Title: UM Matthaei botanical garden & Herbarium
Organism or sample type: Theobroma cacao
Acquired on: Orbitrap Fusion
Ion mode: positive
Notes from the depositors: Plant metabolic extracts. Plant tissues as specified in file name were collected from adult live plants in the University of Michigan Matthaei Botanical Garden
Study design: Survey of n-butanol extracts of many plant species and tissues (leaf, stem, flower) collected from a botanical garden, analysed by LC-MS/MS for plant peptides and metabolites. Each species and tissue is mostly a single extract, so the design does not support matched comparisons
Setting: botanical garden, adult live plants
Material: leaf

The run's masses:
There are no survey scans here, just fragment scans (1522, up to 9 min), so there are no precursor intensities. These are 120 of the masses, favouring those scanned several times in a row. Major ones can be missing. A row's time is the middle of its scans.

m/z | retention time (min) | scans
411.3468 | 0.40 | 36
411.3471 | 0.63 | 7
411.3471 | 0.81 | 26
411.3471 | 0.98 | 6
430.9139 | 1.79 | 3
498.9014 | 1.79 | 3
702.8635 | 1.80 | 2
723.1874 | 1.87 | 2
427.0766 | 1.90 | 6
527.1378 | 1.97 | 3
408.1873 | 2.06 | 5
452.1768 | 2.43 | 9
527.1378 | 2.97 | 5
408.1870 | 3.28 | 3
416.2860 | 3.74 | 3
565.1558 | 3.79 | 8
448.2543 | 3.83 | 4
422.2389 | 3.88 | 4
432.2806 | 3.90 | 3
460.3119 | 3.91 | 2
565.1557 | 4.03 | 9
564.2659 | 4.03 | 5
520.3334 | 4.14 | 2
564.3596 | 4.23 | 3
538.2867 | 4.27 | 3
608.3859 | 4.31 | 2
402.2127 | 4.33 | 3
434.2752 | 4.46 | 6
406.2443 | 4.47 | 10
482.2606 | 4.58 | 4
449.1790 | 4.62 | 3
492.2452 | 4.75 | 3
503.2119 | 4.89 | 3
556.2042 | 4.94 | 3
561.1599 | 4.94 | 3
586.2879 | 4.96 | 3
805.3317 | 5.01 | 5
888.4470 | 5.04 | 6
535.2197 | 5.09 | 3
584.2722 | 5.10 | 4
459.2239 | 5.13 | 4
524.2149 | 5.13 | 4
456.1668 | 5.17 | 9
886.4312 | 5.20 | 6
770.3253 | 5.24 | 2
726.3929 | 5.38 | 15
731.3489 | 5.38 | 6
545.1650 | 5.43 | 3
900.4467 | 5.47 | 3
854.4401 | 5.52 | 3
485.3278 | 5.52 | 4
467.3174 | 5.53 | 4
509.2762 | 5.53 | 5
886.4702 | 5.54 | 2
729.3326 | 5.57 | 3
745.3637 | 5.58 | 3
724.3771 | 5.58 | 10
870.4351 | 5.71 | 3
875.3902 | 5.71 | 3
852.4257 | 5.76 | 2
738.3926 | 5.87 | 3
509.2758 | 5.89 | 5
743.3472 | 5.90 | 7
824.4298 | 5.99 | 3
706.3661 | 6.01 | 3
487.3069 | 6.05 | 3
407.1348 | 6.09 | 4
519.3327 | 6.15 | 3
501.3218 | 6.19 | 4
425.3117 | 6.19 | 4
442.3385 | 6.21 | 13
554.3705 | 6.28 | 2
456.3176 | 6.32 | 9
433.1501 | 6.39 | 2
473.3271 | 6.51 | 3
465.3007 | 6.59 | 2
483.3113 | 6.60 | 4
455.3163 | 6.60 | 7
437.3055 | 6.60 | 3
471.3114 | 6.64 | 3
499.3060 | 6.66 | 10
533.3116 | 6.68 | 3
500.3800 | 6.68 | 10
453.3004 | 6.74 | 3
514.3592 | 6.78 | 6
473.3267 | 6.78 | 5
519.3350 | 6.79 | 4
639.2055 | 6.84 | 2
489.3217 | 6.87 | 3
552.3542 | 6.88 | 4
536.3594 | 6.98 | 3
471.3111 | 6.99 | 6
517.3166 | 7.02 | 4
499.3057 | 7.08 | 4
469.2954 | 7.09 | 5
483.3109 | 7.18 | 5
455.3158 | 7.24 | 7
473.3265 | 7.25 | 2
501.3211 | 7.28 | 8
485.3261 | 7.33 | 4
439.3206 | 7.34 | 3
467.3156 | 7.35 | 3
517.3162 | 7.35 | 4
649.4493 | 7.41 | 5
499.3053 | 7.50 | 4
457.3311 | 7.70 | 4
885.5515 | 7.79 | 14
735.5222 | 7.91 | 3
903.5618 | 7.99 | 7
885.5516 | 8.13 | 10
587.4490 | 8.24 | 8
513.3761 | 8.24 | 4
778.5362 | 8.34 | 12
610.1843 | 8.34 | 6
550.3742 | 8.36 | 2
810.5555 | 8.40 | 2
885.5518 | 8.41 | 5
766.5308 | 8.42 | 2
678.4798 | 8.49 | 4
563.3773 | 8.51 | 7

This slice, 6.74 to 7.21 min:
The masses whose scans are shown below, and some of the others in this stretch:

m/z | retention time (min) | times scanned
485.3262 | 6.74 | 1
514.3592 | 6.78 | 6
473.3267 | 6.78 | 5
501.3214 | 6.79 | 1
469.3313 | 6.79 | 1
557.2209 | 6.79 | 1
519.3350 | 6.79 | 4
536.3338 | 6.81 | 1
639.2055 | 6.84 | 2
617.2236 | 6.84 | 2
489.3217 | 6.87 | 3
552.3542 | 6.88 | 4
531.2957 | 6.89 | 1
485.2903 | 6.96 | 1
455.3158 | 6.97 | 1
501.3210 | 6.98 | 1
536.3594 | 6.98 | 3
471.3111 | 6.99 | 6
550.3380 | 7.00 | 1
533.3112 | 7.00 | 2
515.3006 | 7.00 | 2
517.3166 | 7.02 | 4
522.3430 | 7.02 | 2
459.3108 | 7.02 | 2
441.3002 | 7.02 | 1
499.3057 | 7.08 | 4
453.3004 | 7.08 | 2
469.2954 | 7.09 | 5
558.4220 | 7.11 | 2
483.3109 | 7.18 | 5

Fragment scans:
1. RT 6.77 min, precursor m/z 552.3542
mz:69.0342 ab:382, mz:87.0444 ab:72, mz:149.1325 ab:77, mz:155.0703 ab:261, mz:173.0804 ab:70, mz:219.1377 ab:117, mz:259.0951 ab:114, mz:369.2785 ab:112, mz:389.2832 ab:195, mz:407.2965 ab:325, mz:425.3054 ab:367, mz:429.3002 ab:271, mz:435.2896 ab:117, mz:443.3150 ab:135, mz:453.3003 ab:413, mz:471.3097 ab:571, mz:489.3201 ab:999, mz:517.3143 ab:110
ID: C30H50NO8+; most likely C30H46O8 as [M+NH4]+. No structure assigned.
Assigned peaks:
- m/z 69.0342 C4H5O+
- m/z 87.0444 C4H7O2+
- m/z 149.1325 C11H17+
- m/z 155.0703 C8H11O3+
- m/z 173.0804 C8H13O4+
- m/z 219.1377 C14H19O2+
- m/z 369.2785 C25H37O2+
- m/z 389.2832 C28H37O+
- m/z 425.3054 C28H41O3+
- m/z 429.3002 C27H41O4+
- m/z 435.2896 C29H39O3+
- m/z 443.3150 C28H43O4+
- m/z 453.3003 C29H41O4+
- m/z 471.3097 C29H43O5+
- m/z 489.3201 C29H45O6+ (loss of CH5NO2)

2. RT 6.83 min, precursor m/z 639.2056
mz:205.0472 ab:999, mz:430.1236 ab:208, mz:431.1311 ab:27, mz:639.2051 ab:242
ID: Ion formula probably C31H36NaO13+.
Assigned peaks:
- m/z 205.0472 C9H10NaO4+
- m/z 430.1236 C20H23NaO9+•
- m/z 639.2051 C31H36NaO13+ (precursor)

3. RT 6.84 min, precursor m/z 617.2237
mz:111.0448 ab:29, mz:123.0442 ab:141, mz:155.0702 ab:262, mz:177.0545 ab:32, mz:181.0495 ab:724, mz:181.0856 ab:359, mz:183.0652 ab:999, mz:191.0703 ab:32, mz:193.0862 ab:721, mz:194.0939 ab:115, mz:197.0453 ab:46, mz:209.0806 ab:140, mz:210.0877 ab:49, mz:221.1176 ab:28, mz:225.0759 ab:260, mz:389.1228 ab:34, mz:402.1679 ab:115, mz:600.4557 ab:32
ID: C31H37O13+; most likely C31H36O13 as [M+H]+. No structure assigned.
Assigned peaks:
- m/z 123.0442 C7H7O2+
- m/z 155.0702 C8H11O3+
- m/z 181.0495 C9H9O4+
- m/z 181.0856 C10H13O3+
- m/z 183.0652 C9H11O4+
- m/z 193.0862 C11H13O3+
- m/z 194.0939 C11H14O3+•
- m/z 197.0453 C9H9O5+
- m/z 209.0806 C11H13O4+
- m/z 225.0759 C11H13O5+
- m/z 402.1679 C22H26O7+•

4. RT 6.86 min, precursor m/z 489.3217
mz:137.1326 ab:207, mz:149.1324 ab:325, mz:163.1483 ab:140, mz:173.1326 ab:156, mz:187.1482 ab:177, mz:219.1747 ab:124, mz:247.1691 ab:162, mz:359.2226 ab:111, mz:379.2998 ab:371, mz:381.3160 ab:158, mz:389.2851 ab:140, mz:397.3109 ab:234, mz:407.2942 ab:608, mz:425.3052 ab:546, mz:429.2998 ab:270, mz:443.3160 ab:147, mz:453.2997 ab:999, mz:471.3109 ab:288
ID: Composition C29H45O6+; not identified further.
Assigned peaks:
- m/z 137.1326 C10H17+
- m/z 149.1324 C11H17+
- m/z 163.1483 C12H19+
- m/z 173.1326 C13H17+
- m/z 187.1482 C14H19+
- m/z 219.1747 C15H23O+
- m/z 247.1691 C16H23O2+
- m/z 359.2226 C22H31O4+
- m/z 379.2998 C27H39O+
- m/z 381.3160 C27H41O+
- m/z 389.2851 C28H37O+
- m/z 397.3109 C27H41O2+ (loss of C2H4O4)
- m/z 407.2942 C28H39O2+
- m/z 425.3052 C28H41O3+ (loss of CH2O2 + H2O)
- m/z 429.2998 C27H41O4+ (loss of C2H4O2)
- m/z 443.3160 C28H43O4+ (loss of CH2O2)
- m/z 453.2997 C29H41O4+ (loss of 2 H2O)
- m/z 471.3109 C29H43O5+ (loss of H2O)

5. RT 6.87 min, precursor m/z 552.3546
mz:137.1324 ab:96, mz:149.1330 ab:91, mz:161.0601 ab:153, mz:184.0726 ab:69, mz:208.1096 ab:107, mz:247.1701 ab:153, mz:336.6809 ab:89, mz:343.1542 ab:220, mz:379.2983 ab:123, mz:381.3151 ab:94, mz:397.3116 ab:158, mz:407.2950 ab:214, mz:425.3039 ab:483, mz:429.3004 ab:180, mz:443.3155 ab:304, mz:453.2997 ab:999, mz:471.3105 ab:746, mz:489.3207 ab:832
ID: C30H50NO8+; most likely C30H46O8 as [M+NH4]+. No structure assigned.
Assigned peaks:
- m/z 137.1324 C10H17+
- m/z 149.1330 C11H17+
- m/z 161.0601 C10H9O2+
- m/z 208.1096 C12H16O3+•
- m/z 247.1701 C16H23O2+
- m/z 381.3151 C27H41O+
- m/z 397.3116 C27H41O2+
- m/z 407.2950 C28H39O2+
- m/z 429.3004 C27H41O4+
- m/z 443.3155 C28H43O4+
- m/z 453.2997 C29H41O4+
- m/z 471.3105 C29H43O5+
- m/z 489.3207 C29H45O6+ (loss of CH5NO2)

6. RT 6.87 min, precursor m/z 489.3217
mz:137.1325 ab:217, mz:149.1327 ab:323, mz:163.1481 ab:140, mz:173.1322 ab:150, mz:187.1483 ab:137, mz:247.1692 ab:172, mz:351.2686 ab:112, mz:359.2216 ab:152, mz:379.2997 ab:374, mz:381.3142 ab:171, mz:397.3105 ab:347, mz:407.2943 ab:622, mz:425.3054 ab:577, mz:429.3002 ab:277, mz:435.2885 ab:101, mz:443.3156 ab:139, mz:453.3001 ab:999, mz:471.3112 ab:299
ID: Composition C29H45O6+; not identified further.
Assigned peaks:
- m/z 137.1325 C10H17+
- m/z 149.1327 C11H17+
- m/z 163.1481 C12H19+
- m/z 173.1322 C13H17+
- m/z 187.1483 C14H19+
- m/z 247.1692 C16H23O2+
- m/z 351.2686 C25H35O+
- m/z 359.2216 C22H31O4+
- m/z 379.2997 C27H39O+
- m/z 397.3105 C27H41O2+ (loss of C2H4O4)
- m/z 407.2943 C28H39O2+
- m/z 425.3054 C28H41O3+ (loss of CH2O2 + H2O)
- m/z 429.3002 C27H41O4+ (loss of C2H4O2)
- m/z 435.2885 C29H39O3+ (loss of 3 H2O)
- m/z 443.3156 C28H43O4+ (loss of CH2O2)
- m/z 453.3001 C29H41O4+ (loss of 2 H2O)
- m/z 471.3112 C29H43O5+ (loss of H2O)

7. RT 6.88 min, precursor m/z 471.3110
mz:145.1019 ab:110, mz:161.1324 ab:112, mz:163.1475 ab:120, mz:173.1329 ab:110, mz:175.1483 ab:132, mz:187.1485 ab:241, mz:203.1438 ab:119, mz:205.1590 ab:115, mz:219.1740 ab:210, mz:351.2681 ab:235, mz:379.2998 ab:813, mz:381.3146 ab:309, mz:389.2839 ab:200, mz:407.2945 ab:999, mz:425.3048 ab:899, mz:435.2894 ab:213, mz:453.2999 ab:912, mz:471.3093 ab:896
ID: Composition C29H43O5+; not identified further.
Assigned peaks:
- m/z 145.1019 C11H13+
- m/z 161.1324 C12H17+
- m/z 163.1475 C12H19+
- m/z 173.1329 C13H17+
- m/z 175.1483 C13H19+
- m/z 187.1485 C14H19+
- m/z 203.1438 C14H19O+
- m/z 205.1590 C14H21O+
- m/z 219.1740 C15H23O+
- m/z 351.2681 C25H35O+
- m/z 379.2998 C27H39O+ (loss of C2H4O4)
- m/z 381.3146 C27H41O+ (loss of C2H2O4)
- m/z 389.2839 C28H37O+
- m/z 407.2945 C28H39O2+ (loss of CH2O2 + H2O)
- m/z 425.3048 C28H41O3+ (loss of CH2O2)
- m/z 435.2894 C29H39O3+ (loss of 2 H2O)
- m/z 453.2999 C29H41O4+ (loss of H2O)
- m/z 471.3093 C29H43O5+ (precursor)

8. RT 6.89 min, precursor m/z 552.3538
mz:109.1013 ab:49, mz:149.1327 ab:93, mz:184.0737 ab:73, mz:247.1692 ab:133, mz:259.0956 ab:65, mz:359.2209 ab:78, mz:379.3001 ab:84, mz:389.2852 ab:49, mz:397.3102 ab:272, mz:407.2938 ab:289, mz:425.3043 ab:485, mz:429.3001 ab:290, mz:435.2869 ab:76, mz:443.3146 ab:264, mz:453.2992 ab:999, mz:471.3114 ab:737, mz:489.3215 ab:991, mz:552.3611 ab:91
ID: C30H50NO8+; most likely C30H46O8 as [M+NH4]+. No structure assigned.
Assigned peaks:
- m/z 109.1013 C8H13+
- m/z 149.1327 C11H17+
- m/z 247.1692 C16H23O2+
- m/z 379.3001 C27H39O+
- m/z 389.2852 C28H37O+
- m/z 397.3102 C27H41O2+
- m/z 407.2938 C28H39O2+
- m/z 425.3043 C28H41O3+
- m/z 429.3001 C27H41O4+
- m/z 443.3146 C28H43O4+
- m/z 453.2992 C29H41O4+
- m/z 471.3114 C29H43O5+
- m/z 489.3215 C29H45O6+ (loss of CH5NO2)

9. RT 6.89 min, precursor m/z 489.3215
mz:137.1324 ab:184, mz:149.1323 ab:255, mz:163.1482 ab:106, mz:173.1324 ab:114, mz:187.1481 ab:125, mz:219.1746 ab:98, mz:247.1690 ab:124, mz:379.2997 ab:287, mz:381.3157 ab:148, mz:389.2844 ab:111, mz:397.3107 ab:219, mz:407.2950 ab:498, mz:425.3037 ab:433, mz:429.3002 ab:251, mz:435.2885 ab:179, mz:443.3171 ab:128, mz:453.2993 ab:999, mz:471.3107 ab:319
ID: Composition C29H45O6+; not identified further.
Assigned peaks:
- m/z 137.1324 C10H17+
- m/z 149.1323 C11H17+
- m/z 163.1482 C12H19+
- m/z 173.1324 C13H17+
- m/z 187.1481 C14H19+
- m/z 219.1746 C15H23O+
- m/z 247.1690 C16H23O2+
- m/z 379.2997 C27H39O+
- m/z 381.3157 C27H41O+
- m/z 389.2844 C28H37O+
- m/z 397.3107 C27H41O2+ (loss of C2H4O4)
- m/z 407.2950 C28H39O2+
- m/z 429.3002 C27H41O4+ (loss of C2H4O2)
- m/z 435.2885 C29H39O3+ (loss of 3 H2O)
- m/z 443.3171 C28H43O4+ (loss of CH2O2)
- m/z 453.2993 C29H41O4+ (loss of 2 H2O)
- m/z 471.3107 C29H43O5+ (loss of H2O)

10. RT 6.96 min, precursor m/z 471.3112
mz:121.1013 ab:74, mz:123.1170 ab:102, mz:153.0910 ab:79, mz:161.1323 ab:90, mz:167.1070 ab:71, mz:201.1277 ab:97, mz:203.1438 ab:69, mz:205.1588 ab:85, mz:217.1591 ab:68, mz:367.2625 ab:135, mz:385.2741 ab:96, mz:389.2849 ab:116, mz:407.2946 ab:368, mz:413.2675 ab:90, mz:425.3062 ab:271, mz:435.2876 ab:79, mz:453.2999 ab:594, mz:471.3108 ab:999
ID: Composition C29H43O5+; not identified further.
Assigned peaks:
- m/z 121.1013 C9H13+
- m/z 123.1170 C9H15+
- m/z 153.0910 C9H13O2+
- m/z 161.1323 C12H17+
- m/z 167.1070 C10H15O2+
- m/z 201.1277 C14H17O+
- m/z 203.1438 C14H19O+
- m/z 205.1588 C14H21O+
- m/z 217.1591 C15H21O+
- m/z 367.2625 C25H35O2+
- m/z 385.2741 C25H37O3+ (loss of C4H6O2)
- m/z 389.2849 C28H37O+
- m/z 407.2946 C28H39O2+ (loss of CH2O2 + H2O)
- m/z 425.3062 C28H41O3+ (loss of CH2O2)
- m/z 453.2999 C29H41O4+ (loss of H2O)
- m/z 471.3108 C29H43O5+ (precursor)

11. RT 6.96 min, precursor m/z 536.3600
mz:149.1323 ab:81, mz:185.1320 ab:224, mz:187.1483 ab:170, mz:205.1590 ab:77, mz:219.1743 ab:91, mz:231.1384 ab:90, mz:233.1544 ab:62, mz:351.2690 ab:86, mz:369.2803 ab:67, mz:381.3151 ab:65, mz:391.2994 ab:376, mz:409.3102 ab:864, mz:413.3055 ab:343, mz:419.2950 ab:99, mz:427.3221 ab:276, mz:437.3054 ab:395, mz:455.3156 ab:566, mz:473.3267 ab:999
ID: C30H50NO7+; most likely C30H46O7 as [M+NH4]+. No structure assigned.
Assigned peaks:
- m/z 149.1323 C11H17+
- m/z 185.1320 C14H17+
- m/z 187.1483 C14H19+
- m/z 205.1590 C14H21O+
- m/z 219.1743 C15H23O+
- m/z 231.1384 C15H19O2+
- m/z 233.1544 C15H21O2+
- m/z 369.2803 C25H37O2+
- m/z 381.3151 C27H41O+
- m/z 391.2994 C28H39O+
- m/z 409.3102 C28H41O2+
- m/z 413.3055 C27H41O3+
- m/z 419.2950 C29H39O2+
- m/z 427.3221 C28H43O3+
- m/z 437.3054 C29H41O3+
- m/z 455.3156 C29H43O4+
- m/z 473.3267 C29H45O5+ (loss of CH5NO2)

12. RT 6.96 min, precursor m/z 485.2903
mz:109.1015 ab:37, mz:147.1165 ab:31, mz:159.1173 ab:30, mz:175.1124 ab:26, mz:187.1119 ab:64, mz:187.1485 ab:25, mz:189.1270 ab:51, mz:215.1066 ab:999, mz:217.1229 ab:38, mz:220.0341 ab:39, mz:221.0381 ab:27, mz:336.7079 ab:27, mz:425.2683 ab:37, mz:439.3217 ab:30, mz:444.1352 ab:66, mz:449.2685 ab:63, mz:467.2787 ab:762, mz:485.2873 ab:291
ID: Composition C29H41O6+; not identified further.
Assigned peaks:
- m/z 187.1119 C13H15O+
- m/z 189.1270 C13H17O+
- m/z 215.1066 C14H15O2+
- m/z 449.2685 C29H37O4+ (loss of 2 H2O)
- m/z 467.2787 C29H39O5+ (loss of H2O)
- m/z 485.2873 C29H41O6+ (precursor)

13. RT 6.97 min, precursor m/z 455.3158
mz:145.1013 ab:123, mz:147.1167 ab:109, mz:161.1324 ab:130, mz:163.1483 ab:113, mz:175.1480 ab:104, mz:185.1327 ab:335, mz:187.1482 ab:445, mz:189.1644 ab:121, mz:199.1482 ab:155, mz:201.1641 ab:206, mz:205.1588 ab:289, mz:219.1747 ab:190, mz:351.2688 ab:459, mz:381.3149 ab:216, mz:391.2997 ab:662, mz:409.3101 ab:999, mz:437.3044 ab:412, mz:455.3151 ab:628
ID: Composition C29H43O4+; not identified further.
Assigned peaks:
- m/z 145.1013 C11H13+
- m/z 147.1167 C11H15+
- m/z 161.1324 C12H17+
- m/z 163.1483 C12H19+
- m/z 175.1480 C13H19+
- m/z 185.1327 C14H17+
- m/z 187.1482 C14H19+
- m/z 189.1644 C14H21+
- m/z 199.1482 C15H19+
- m/z 201.1641 C15H21+
- m/z 205.1588 C14H21O+
- m/z 219.1747 C15H23O+
- m/z 351.2688 C25H35O+
- m/z 381.3149 C27H41O+ (loss of C2H2O3)
- m/z 391.2997 C28H39O+ (loss of CH2O2 + H2O)
- m/z 409.3101 C28H41O2+ (loss of CH2O2)
- m/z 437.3044 C29H41O3+ (loss of H2O)
- m/z 455.3151 C29H43O4+ (precursor)

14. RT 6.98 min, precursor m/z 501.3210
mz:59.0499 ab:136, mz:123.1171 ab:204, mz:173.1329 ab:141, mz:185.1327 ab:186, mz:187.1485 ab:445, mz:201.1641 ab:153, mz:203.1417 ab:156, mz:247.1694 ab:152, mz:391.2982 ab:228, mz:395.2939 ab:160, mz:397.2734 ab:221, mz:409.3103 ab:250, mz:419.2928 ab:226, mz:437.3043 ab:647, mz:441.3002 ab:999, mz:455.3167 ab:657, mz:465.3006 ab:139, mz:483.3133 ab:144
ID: Comes out with scan 11, and together they fit one molecule, C30H46O7, as [M+NH4]+ there and [M+H-H2O]+ here. So this ion is probably C30H45O6+.
Assigned peaks:
- m/z 59.0499 C3H7O+
- m/z 123.1171 C9H15+
- m/z 173.1329 C13H17+
- m/z 185.1327 C14H17+
- m/z 187.1485 C14H19+
- m/z 201.1641 C15H21+
- m/z 247.1694 C16H23O2+
- m/z 395.2939 C27H39O2+
- m/z 397.2734 C26H37O3+
- m/z 409.3103 C28H41O2+ (loss of C2H4O4)
- m/z 437.3043 C29H41O3+ (loss of CH2O2 + H2O)
- m/z 441.3002 C28H41O4+ (loss of C2H4O2)
- m/z 455.3167 C29H43O4+ (loss of CH2O2)
- m/z 465.3006 C30H41O4+ (loss of 2 H2O)

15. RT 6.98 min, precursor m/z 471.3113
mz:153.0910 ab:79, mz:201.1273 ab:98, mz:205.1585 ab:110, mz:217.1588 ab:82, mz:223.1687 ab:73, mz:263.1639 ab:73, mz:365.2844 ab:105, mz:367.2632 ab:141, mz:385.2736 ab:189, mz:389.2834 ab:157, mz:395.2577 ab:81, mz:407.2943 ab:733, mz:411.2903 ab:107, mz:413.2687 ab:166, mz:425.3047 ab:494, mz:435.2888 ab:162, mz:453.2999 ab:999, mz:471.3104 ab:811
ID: Composition C29H43O5+; not identified further.
Assigned peaks:
- m/z 153.0910 C9H13O2+
- m/z 201.1273 C14H17O+
- m/z 205.1585 C14H21O+
- m/z 217.1588 C15H21O+
- m/z 223.1687 C14H23O2+
- m/z 263.1639 C16H23O3+
- m/z 365.2844 C26H37O+
- m/z 367.2632 C25H35O2+
- m/z 385.2736 C25H37O3+ (loss of C4H6O2)
- m/z 389.2834 C28H37O+
- m/z 395.2577 C26H35O3+ (loss of C3H8O2)
- m/z 407.2943 C28H39O2+ (loss of CH2O2 + H2O)
- m/z 411.2903 C27H39O3+ (loss of C2H4O2)
- m/z 413.2687 C26H37O4+ (loss of C3H6O)
- m/z 425.3047 C28H41O3+ (loss of CH2O2)
- m/z 435.2888 C29H39O3+ (loss of 2 H2O)
- m/z 453.2999 C29H41O4+ (loss of H2O)
- m/z 471.3104 C29H43O5+ (precursor)

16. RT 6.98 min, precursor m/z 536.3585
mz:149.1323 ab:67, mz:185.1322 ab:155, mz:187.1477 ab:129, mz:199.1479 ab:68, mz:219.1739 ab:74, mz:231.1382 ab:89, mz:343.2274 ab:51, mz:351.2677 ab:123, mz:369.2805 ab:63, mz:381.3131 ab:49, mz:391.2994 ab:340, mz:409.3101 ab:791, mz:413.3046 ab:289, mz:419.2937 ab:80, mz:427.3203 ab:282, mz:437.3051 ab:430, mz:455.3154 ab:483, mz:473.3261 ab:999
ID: C30H50NO7+; most likely C30H46O7 as [M+NH4]+. No structure assigned.
Assigned peaks:
- m/z 149.1323 C11H17+
- m/z 185.1322 C14H17+
- m/z 187.1477 C14H19+
- m/z 199.1479 C15H19+
- m/z 219.1739 C15H23O+
- m/z 231.1382 C15H19O2+
- m/z 343.2274 C22H31O3+
- m/z 391.2994 C28H39O+
- m/z 409.3101 C28H41O2+
- m/z 413.3046 C27H41O3+
- m/z 419.2937 C29H39O2+
- m/z 427.3203 C28H43O3+
- m/z 437.3051 C29H41O3+
- m/z 455.3154 C29H43O4+
- m/z 473.3261 C29H45O5+ (loss of CH5NO2)

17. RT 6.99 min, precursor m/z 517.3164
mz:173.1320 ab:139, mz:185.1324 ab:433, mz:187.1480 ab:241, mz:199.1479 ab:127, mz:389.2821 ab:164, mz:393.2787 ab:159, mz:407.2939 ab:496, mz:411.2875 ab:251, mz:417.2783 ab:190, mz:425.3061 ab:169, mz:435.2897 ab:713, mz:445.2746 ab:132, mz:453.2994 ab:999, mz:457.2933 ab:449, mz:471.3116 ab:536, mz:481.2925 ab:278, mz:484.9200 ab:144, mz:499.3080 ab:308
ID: C30H45O7+; most likely C30H44O7 as [M+H]+. No structure assigned.
Assigned peaks:
- m/z 173.1320 C13H17+
- m/z 185.1324 C14H17+
- m/z 187.1480 C14H19+
- m/z 199.1479 C15H19+
- m/z 393.2787 C27H37O2+
- m/z 407.2939 C28H39O2+
- m/z 417.2783 C29H37O2+
- m/z 425.3061 C28H41O3+ (loss of C2H4O4)
- m/z 435.2897 C29H39O3+
- m/z 445.2746 C30H37O3+
- m/z 453.2994 C29H41O4+ (loss of CH2O2 + H2O)
- m/z 471.3116 C29H43O5+ (loss of CH2O2)

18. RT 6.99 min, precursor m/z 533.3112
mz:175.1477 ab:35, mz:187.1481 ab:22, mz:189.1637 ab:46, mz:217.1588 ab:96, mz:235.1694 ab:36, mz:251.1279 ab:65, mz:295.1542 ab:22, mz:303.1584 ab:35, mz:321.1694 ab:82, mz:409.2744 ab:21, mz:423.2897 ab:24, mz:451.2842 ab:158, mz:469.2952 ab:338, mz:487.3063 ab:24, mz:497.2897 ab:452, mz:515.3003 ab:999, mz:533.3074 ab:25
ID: C30H45O8+; most likely C30H44O8 as [M+H]+. No structure assigned.
Assigned peaks:
- m/z 189.1637 C14H21+
- m/z 217.1588 C15H21O+
- m/z 251.1279 C14H19O4+
- m/z 321.1694 C18H25O5+
- m/z 451.2842 C29H39O4+
- m/z 469.2952 C29H41O5+ (loss of CH2O2 + H2O)
- m/z 497.2897 C30H41O6+ (loss of 2 H2O)
- m/z 515.3003 C30H43O7+ (loss of H2O)
- m/z 533.3074 C30H45O8+ (precursor)

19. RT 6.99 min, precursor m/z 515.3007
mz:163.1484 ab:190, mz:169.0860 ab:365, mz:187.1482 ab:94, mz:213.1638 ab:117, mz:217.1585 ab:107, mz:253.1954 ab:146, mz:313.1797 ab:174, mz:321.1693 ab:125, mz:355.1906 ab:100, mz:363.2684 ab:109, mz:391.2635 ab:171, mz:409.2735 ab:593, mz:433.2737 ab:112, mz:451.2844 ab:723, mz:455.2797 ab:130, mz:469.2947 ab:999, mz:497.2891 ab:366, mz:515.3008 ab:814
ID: Elutes with scan 18, and together they fit one molecule, C30H44O8, as [M+H]+ there and [M+H-H2O]+ here. The ion is then C30H43O7+.
Assigned peaks:
- m/z 163.1484 C12H19+
- m/z 169.0860 C9H13O3+
- m/z 187.1482 C14H19+
- m/z 213.1638 C16H21+
- m/z 217.1585 C15H21O+
- m/z 253.1954 C19H25+
- m/z 313.1797 C20H25O3+
- m/z 321.1693 C18H25O5+
- m/z 355.1906 C22H27O4+
- m/z 363.2684 C26H35O+
- m/z 391.2635 C27H35O2+
- m/z 409.2735 C27H37O3+
- m/z 433.2737 C29H37O3+
- m/z 451.2844 C29H39O4+ (loss of CH2O2 + H2O)
- m/z 455.2797 C28H39O5+ (loss of C2H4O2)
- m/z 469.2947 C29H41O5+ (loss of CH2O2)
- m/z 497.2891 C30H41O6+ (loss of H2O)
- m/z 515.3008 C30H43O7+ (precursor)

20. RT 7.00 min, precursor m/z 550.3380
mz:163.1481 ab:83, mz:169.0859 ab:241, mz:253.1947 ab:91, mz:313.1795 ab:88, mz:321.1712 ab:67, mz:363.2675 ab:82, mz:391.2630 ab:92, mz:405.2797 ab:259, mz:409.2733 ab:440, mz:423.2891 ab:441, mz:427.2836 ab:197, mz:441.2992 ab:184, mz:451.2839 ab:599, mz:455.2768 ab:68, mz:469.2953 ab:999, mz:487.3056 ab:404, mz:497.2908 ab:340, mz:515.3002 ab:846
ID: Appears at about the same time as scan 18, and the two masses fit one molecule, C30H44O8, as [M+H]+ there and [M+NH4]+ here. That would make the ion C30H48NO8+.
Assigned peaks:
- m/z 163.1481 C12H19+
- m/z 169.0859 C9H13O3+
- m/z 253.1947 C19H25+
- m/z 313.1795 C20H25O3+
- m/z 391.2630 C27H35O2+
- m/z 405.2797 C28H37O2+
- m/z 409.2733 C27H37O3+
- m/z 423.2891 C28H39O3+
- m/z 427.2836 C27H39O4+
- m/z 441.2992 C28H41O4+
- m/z 451.2839 C29H39O4+
- m/z 469.2953 C29H41O5+
- m/z 487.3056 C29H43O6+ (loss of CH5NO2)
- m/z 497.2908 C30H41O6+ (loss of 2 H2O + NH3)
- m/z 515.3002 C30H43O7+ (loss of H2O + NH3)

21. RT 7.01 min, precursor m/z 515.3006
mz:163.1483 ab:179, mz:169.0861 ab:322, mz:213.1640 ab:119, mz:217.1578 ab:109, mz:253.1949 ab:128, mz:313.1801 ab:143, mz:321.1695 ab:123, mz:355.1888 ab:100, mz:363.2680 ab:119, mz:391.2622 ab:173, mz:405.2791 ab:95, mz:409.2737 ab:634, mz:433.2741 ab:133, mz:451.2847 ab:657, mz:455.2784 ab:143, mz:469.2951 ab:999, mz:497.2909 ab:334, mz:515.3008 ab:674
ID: Appears at about the same time as scan 18, and together they fit one molecule, C30H44O8, as [M+H]+ there and [M+H-H2O]+ here. The ion is then C30H43O7+.
Assigned peaks:
- m/z 163.1483 C12H19+
- m/z 169.0861 C9H13O3+
- m/z 213.1640 C16H21+
- m/z 253.1949 C19H25+
- m/z 313.1801 C20H25O3+
- m/z 321.1695 C18H25O5+
- m/z 363.2680 C26H35O+
- m/z 405.2791 C28H37O2+
- m/z 409.2737 C27H37O3+
- m/z 433.2741 C29H37O3+
- m/z 451.2847 C29H39O4+ (loss of CH2O2 + H2O)
- m/z 455.2784 C28H39O5+ (loss of C2H4O2)
- m/z 469.2951 C29H41O5+ (loss of CH2O2)
- m/z 497.2909 C30H41O6+ (loss of H2O)
- m/z 515.3008 C30H43O7+ (precursor)

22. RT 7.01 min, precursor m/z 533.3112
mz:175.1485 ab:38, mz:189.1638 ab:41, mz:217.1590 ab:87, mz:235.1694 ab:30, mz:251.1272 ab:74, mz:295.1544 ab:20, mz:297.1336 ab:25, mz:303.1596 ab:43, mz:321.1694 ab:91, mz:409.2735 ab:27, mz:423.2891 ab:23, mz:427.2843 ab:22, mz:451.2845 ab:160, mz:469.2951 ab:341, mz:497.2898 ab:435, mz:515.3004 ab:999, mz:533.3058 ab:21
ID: C30H45O8+; most likely C30H44O8 as [M+H]+. No structure assigned.
Assigned peaks:
- m/z 189.1638 C14H21+
- m/z 217.1590 C15H21O+
- m/z 251.1272 C14H19O4+
- m/z 303.1596 C18H23O4+
- m/z 321.1694 C18H25O5+
- m/z 451.2845 C29H39O4+
- m/z 469.2951 C29H41O5+ (loss of CH2O2 + H2O)
- m/z 497.2898 C30H41O6+ (loss of 2 H2O)
- m/z 515.3004 C30H43O7+ (loss of H2O)
- m/z 533.3058 C30H45O8+ (precursor)

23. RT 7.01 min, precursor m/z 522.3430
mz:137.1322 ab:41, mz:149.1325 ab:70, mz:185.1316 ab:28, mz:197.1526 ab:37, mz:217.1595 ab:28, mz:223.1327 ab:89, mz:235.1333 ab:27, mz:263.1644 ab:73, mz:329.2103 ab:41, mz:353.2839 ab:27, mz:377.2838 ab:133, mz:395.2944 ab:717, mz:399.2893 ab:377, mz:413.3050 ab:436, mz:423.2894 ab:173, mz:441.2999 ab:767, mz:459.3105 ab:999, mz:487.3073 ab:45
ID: Composition C29H48NO7+; not identified further.
Assigned peaks:
- m/z 137.1322 C10H17+
- m/z 149.1325 C11H17+
- m/z 223.1327 C13H19O3+
- m/z 263.1644 C16H23O3+
- m/z 377.2838 C27H37O+
- m/z 395.2944 C27H39O2+
- m/z 399.2893 C26H39O3+
- m/z 413.3050 C27H41O3+
- m/z 423.2894 C28H39O3+
- m/z 441.2999 C28H41O4+
- m/z 459.3105 C28H43O5+ (loss of CH5NO2)
- m/z 487.3073 C29H43O6+ (loss of H2O + NH3)

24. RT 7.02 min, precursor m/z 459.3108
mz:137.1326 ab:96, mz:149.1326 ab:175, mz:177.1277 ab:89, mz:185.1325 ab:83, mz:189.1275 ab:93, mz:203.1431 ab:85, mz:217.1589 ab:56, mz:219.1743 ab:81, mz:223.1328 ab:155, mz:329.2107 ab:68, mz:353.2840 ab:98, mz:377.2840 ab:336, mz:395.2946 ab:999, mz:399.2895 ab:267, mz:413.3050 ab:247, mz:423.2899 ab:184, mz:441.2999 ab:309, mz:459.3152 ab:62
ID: Composition C28H43O5+; not identified further.
Assigned peaks:
- m/z 137.1326 C10H17+
- m/z 149.1326 C11H17+
- m/z 177.1277 C12H17O+
- m/z 185.1325 C14H17+
- m/z 189.1275 C13H17O+
- m/z 203.1431 C14H19O+
- m/z 217.1589 C15H21O+
- m/z 219.1743 C15H23O+
- m/z 223.1328 C13H19O3+
- m/z 329.2107 C21H29O3+
- m/z 353.2840 C25H37O+
- m/z 377.2840 C27H37O+
- m/z 395.2946 C27H39O2+ (loss of CH2O2 + H2O)
- m/z 399.2895 C26H39O3+ (loss of C2H4O2)
- m/z 413.3050 C27H41O3+ (loss of CH2O2)
- m/z 423.2899 C28H39O3+ (loss of 2 H2O)
- m/z 441.2999 C28H41O4+ (loss of H2O)
- m/z 459.3152 C28H43O5+ (precursor)

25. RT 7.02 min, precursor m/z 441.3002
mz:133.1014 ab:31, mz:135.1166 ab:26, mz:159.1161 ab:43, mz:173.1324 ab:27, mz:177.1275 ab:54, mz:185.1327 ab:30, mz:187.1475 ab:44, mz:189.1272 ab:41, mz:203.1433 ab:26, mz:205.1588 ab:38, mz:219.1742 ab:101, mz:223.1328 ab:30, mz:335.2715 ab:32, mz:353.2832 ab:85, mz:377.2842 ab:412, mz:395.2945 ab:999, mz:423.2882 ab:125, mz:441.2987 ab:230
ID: Composition C28H41O4+; not identified further.
Assigned peaks:
- m/z 159.1161 C12H15+
- m/z 177.1275 C12H17O+
- m/z 187.1475 C14H19+
- m/z 189.1272 C13H17O+
- m/z 219.1742 C15H23O+
- m/z 353.2832 C25H37O+ (loss of C3H4O3)
- m/z 377.2842 C27H37O+ (loss of CH2O2 + H2O)
- m/z 395.2945 C27H39O2+ (loss of CH2O2)
- m/z 441.2987 C28H41O4+ (precursor)

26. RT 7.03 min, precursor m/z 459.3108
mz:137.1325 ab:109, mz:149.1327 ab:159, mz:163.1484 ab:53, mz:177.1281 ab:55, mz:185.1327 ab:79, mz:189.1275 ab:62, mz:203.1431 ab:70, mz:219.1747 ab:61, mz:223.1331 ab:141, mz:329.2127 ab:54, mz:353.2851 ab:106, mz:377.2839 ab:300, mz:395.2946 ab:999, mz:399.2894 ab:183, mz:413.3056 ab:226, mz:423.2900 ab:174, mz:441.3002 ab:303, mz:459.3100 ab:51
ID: Composition C28H43O5+; not identified further.
Assigned peaks:
- m/z 137.1325 C10H17+
- m/z 149.1327 C11H17+
- m/z 163.1484 C12H19+
- m/z 177.1281 C12H17O+
- m/z 185.1327 C14H17+
- m/z 189.1275 C13H17O+
- m/z 203.1431 C14H19O+
- m/z 219.1747 C15H23O+
- m/z 223.1331 C13H19O3+
- m/z 353.2851 C25H37O+
- m/z 377.2839 C27H37O+
- m/z 395.2946 C27H39O2+ (loss of CH2O2 + H2O)
- m/z 399.2894 C26H39O3+ (loss of C2H4O2)
- m/z 413.3056 C27H41O3+ (loss of CH2O2)
- m/z 423.2900 C28H39O3+ (loss of 2 H2O)
- m/z 441.3002 C28H41O4+ (loss of H2O)
- m/z 459.3100 C28H43O5+ (precursor)

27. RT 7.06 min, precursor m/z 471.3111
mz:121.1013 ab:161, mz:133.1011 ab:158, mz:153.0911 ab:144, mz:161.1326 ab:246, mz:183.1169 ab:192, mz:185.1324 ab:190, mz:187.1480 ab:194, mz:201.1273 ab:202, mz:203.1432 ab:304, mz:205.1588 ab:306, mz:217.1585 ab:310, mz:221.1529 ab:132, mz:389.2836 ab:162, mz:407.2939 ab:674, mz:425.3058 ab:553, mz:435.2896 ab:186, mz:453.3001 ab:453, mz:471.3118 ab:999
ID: Composition C29H43O5+; not identified further.
Assigned peaks:
- m/z 121.1013 C9H13+
- m/z 133.1011 C10H13+
- m/z 153.0911 C9H13O2+
- m/z 161.1326 C12H17+
- m/z 183.1169 C14H15+
- m/z 185.1324 C14H17+
- m/z 187.1480 C14H19+
- m/z 201.1273 C14H17O+
- m/z 203.1432 C14H19O+
- m/z 205.1588 C14H21O+
- m/z 217.1585 C15H21O+
- m/z 221.1529 C14H21O2+
- m/z 389.2836 C28H37O+
- m/z 407.2939 C28H39O2+ (loss of CH2O2 + H2O)
- m/z 425.3058 C28H41O3+ (loss of CH2O2)
- m/z 435.2896 C29H39O3+ (loss of 2 H2O)
- m/z 453.3001 C29H41O4+ (loss of H2O)
- m/z 471.3118 C29H43O5+ (precursor)

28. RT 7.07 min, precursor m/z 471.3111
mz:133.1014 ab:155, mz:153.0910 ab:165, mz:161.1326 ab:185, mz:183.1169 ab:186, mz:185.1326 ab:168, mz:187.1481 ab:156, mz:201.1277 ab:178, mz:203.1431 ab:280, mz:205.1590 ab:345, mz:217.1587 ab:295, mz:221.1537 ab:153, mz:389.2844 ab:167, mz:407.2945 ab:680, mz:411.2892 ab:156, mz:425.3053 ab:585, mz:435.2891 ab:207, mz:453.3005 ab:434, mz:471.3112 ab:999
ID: Composition C29H43O5+; not identified further.
Assigned peaks:
- m/z 133.1014 C10H13+
- m/z 153.0910 C9H13O2+
- m/z 161.1326 C12H17+
- m/z 183.1169 C14H15+
- m/z 185.1326 C14H17+
- m/z 187.1481 C14H19+
- m/z 201.1277 C14H17O+
- m/z 203.1431 C14H19O+
- m/z 205.1590 C14H21O+
- m/z 217.1587 C15H21O+
- m/z 221.1537 C14H21O2+
- m/z 389.2844 C28H37O+
- m/z 407.2945 C28H39O2+ (loss of CH2O2 + H2O)
- m/z 411.2892 C27H39O3+ (loss of C2H4O2)
- m/z 425.3053 C28H41O3+ (loss of CH2O2)
- m/z 435.2891 C29H39O3+ (loss of 2 H2O)
- m/z 453.3005 C29H41O4+ (loss of H2O)
- m/z 471.3112 C29H43O5+ (precursor)

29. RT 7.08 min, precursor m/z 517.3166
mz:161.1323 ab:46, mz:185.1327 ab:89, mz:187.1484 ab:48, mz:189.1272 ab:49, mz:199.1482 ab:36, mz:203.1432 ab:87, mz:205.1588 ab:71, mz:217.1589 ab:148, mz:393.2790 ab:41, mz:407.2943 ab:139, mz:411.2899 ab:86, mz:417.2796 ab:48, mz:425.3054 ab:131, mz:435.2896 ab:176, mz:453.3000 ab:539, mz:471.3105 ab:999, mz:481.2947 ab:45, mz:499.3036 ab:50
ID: C30H45O7+; most likely C30H44O7 as [M+H]+. No structure assigned.
Assigned peaks:
- m/z 161.1323 C12H17+
- m/z 185.1327 C14H17+
- m/z 187.1484 C14H19+
- m/z 189.1272 C13H17O+
- m/z 203.1432 C14H19O+
- m/z 205.1588 C14H21O+
- m/z 217.1589 C15H21O+
- m/z 393.2790 C27H37O2+
- m/z 407.2943 C28H39O2+
- m/z 411.2899 C27H39O3+
- m/z 417.2796 C29H37O2+
- m/z 425.3054 C28H41O3+ (loss of C2H4O4)
- m/z 435.2896 C29H39O3+
- m/z 453.3000 C29H41O4+ (loss of CH2O2 + H2O)
- m/z 471.3105 C29H43O5+ (loss of CH2O2)
- m/z 481.2947 C30H41O5+ (loss of 2 H2O)

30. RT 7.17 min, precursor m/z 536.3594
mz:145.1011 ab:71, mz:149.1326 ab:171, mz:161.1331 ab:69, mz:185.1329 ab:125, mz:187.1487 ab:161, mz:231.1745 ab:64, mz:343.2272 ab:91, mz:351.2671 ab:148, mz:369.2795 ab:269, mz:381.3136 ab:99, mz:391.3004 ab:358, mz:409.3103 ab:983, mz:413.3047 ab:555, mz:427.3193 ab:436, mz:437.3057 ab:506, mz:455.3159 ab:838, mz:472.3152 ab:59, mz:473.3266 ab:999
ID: C30H50NO7+; most likely C30H46O7 as [M+NH4]+. No structure assigned.
Assigned peaks:
- m/z 145.1011 C11H13+
- m/z 149.1326 C11H17+
- m/z 161.1331 C12H17+
- m/z 185.1329 C14H17+
- m/z 187.1487 C14H19+
- m/z 231.1745 C16H23O+
- m/z 343.2272 C22H31O3+
- m/z 369.2795 C25H37O2+
- m/z 391.3004 C28H39O+
- m/z 409.3103 C28H41O2+
- m/z 413.3047 C27H41O3+
- m/z 437.3057 C29H41O3+
- m/z 455.3159 C29H43O4+
- m/z 473.3266 C29H45O5+ (loss of CH5NO2)

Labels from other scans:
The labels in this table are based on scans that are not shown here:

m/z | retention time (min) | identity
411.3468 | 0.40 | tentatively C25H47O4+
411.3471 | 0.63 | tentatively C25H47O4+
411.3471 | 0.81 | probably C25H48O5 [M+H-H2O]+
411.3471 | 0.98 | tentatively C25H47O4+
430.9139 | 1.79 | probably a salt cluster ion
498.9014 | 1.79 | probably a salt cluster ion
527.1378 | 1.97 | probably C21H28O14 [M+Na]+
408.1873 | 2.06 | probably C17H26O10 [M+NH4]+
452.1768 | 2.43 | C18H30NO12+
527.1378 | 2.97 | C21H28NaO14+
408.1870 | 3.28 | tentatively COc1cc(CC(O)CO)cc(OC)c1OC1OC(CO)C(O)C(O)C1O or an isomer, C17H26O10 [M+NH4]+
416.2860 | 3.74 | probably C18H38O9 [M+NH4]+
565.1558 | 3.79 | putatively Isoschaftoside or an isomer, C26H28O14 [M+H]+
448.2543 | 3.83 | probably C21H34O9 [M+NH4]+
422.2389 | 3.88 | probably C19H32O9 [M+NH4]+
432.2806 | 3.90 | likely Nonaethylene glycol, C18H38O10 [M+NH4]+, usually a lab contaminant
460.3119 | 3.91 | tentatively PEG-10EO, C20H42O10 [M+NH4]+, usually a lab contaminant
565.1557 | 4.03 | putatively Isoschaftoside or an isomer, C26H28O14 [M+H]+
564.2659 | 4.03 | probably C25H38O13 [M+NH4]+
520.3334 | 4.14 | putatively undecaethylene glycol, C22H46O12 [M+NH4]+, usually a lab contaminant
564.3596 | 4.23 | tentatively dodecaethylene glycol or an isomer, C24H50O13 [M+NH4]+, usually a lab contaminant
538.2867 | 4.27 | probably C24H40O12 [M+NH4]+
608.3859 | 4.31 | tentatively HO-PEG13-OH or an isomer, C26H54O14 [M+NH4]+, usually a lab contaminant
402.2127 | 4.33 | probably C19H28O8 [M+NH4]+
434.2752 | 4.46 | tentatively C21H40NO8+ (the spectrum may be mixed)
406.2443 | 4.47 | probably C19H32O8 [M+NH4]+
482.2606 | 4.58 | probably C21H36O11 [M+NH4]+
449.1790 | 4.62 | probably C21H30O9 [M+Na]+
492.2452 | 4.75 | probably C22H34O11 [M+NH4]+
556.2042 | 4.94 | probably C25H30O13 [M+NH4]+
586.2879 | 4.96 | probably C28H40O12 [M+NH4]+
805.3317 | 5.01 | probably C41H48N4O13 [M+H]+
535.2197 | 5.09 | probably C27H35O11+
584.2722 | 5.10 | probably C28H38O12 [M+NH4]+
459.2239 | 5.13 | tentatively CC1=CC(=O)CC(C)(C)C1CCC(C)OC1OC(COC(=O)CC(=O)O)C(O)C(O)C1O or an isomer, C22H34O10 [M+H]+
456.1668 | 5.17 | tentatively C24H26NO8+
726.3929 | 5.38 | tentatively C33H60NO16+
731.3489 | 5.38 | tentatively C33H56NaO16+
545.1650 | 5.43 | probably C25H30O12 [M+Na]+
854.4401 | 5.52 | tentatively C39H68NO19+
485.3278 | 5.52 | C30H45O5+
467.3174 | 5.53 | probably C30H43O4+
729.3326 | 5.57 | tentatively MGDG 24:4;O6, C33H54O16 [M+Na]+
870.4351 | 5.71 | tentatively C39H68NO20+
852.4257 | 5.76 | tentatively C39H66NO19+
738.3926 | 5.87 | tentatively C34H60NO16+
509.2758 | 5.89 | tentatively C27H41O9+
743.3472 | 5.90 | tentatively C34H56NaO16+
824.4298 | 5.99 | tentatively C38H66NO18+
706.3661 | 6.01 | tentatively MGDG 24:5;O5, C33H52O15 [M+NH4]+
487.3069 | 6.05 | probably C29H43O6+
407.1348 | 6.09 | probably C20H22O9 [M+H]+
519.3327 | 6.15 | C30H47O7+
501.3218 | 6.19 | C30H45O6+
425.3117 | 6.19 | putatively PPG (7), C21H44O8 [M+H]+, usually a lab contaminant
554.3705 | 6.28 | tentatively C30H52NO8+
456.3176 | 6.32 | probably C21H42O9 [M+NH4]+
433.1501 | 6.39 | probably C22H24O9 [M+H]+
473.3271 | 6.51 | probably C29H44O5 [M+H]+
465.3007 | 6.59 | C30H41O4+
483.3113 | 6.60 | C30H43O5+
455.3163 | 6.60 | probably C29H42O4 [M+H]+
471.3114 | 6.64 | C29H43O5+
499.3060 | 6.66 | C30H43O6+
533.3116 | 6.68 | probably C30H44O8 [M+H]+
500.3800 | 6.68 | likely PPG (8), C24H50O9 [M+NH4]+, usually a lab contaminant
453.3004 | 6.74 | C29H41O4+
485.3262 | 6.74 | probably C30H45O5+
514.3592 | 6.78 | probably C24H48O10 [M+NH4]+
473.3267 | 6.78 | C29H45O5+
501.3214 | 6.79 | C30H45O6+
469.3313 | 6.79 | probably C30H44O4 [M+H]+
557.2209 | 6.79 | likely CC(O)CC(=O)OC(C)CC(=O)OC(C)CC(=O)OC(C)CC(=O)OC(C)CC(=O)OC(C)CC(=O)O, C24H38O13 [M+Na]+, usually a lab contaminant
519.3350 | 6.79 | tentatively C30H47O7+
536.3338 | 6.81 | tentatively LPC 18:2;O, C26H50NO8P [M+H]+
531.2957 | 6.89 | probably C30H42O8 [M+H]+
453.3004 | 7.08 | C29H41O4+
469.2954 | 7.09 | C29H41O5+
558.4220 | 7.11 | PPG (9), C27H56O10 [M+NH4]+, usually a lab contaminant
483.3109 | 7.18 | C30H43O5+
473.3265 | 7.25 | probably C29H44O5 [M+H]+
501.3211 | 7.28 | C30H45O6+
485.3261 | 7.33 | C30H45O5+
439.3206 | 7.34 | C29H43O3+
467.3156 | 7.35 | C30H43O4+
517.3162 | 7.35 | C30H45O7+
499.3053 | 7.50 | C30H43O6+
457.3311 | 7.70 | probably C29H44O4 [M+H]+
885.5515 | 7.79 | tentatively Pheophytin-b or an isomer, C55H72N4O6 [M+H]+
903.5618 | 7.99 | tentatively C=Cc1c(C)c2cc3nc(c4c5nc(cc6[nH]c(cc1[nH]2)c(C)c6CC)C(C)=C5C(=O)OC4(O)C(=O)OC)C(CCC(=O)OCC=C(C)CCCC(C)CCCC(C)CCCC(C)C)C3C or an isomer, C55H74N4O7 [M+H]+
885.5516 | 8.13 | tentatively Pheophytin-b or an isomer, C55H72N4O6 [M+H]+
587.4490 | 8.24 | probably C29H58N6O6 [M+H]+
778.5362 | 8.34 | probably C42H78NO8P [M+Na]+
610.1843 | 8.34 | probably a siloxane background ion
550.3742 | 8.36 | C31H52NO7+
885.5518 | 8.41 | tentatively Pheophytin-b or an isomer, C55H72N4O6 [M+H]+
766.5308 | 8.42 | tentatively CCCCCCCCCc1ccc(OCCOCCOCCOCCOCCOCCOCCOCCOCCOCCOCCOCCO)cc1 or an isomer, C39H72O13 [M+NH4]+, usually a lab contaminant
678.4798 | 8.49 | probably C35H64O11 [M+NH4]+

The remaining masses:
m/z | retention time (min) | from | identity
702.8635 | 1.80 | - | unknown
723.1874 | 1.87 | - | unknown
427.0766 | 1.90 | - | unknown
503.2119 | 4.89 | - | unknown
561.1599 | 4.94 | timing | probably [M+Na]+ of the molecule that gives 556.2042 (C25H30O13)
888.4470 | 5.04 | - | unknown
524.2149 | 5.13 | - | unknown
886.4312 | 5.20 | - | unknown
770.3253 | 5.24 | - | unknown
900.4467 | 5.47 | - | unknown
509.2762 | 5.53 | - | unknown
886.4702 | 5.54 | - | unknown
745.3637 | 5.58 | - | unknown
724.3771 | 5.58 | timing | probably [M+NH4]+ of the molecule that gives 729.3326 (tentatively MGDG 24:4;O6)
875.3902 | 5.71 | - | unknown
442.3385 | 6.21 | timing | probably [M+NH4]+ of the molecule that gives 425.3117 (putatively PPG (7)), usually a lab contaminant
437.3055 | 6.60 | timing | probably [M+H-H2O]+ of the molecule that gives 455.3163 (C29H42O4)
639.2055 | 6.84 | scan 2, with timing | probably [M+Na]+ of the molecule that gives 617.2236 (C31H36O13)
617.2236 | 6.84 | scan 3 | probably C31H36O13 [M+H]+
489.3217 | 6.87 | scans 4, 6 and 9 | C29H45O6+
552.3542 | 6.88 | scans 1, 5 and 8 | probably C30H46O8 [M+NH4]+
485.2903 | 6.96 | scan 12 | C29H41O6+
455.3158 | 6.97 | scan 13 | C29H43O4+
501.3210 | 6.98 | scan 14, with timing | probably [M+H-H2O]+ of the molecule that gives 536.3594 (C30H46O7)
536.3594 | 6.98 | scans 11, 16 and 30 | probably C30H46O7 [M+NH4]+
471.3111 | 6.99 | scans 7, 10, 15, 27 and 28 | C29H43O5+
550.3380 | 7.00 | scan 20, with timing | probably [M+NH4]+ of the molecule that gives 533.3112 (C30H44O8)
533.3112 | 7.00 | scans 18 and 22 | probably C30H44O8 [M+H]+
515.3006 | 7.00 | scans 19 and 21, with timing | probably [M+H-H2O]+ of the molecule that gives 533.3112 (C30H44O8)
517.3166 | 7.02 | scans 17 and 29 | probably C30H44O7 [M+H]+
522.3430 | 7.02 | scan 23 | C29H48NO7+
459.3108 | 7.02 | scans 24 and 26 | C28H43O5+
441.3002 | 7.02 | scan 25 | C28H41O4+
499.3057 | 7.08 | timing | probably [M+H-H2O]+ of the molecule that gives 517.3166 (C30H44O7)
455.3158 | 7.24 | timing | probably [M+H-H2O]+ of the molecule that gives 473.3265 (C29H44O5)
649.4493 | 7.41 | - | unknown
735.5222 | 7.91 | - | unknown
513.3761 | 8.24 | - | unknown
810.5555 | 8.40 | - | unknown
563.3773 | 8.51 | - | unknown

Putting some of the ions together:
- At 4.94 min, 2 masses probably come from one molecule, C25H30O13: 556.2042 [M+NH4]+ and 561.1599 [M+Na]+.
- At 5.57 min, 2 masses probably come from one molecule, tentatively MGDG 24:4;O6 (C33H54O16): 729.3326 [M+Na]+ and 724.3771 [M+NH4]+.
- At 6.19 min, 2 masses probably come from one molecule, putatively PPG (7) (C21H44O8), usually a lab contaminant: 425.3117 [M+H]+ and 442.3385 [M+NH4]+.
- At 6.60 min, 2 masses probably come from one molecule, C29H42O4: 455.3163 [M+H]+ and 437.3055 [M+H-H2O]+.
- At 6.84 min, 2 masses probably come from one molecule, C31H36O13: 617.2236 [M+H]+ and 639.2055 [M+Na]+.
- At 6.98 min, 2 masses probably come from one molecule, C30H46O7: 536.3594 [M+NH4]+ and 501.3210 [M+H-H2O]+.
- At 7.00 min, 3 masses probably come from one molecule, C30H44O8: 533.3112 [M+H]+, 550.3380 [M+NH4]+ and 515.3006 [M+H-H2O]+.
- At 7.02 min, 2 masses probably come from one molecule, C30H44O7: 517.3166 [M+H]+ and 499.3057 [M+H-H2O]+.
- At 7.25 min, 2 masses probably come from one molecule, C29H44O5: 473.3265 [M+H]+ and 455.3158 [M+H-H2O]+.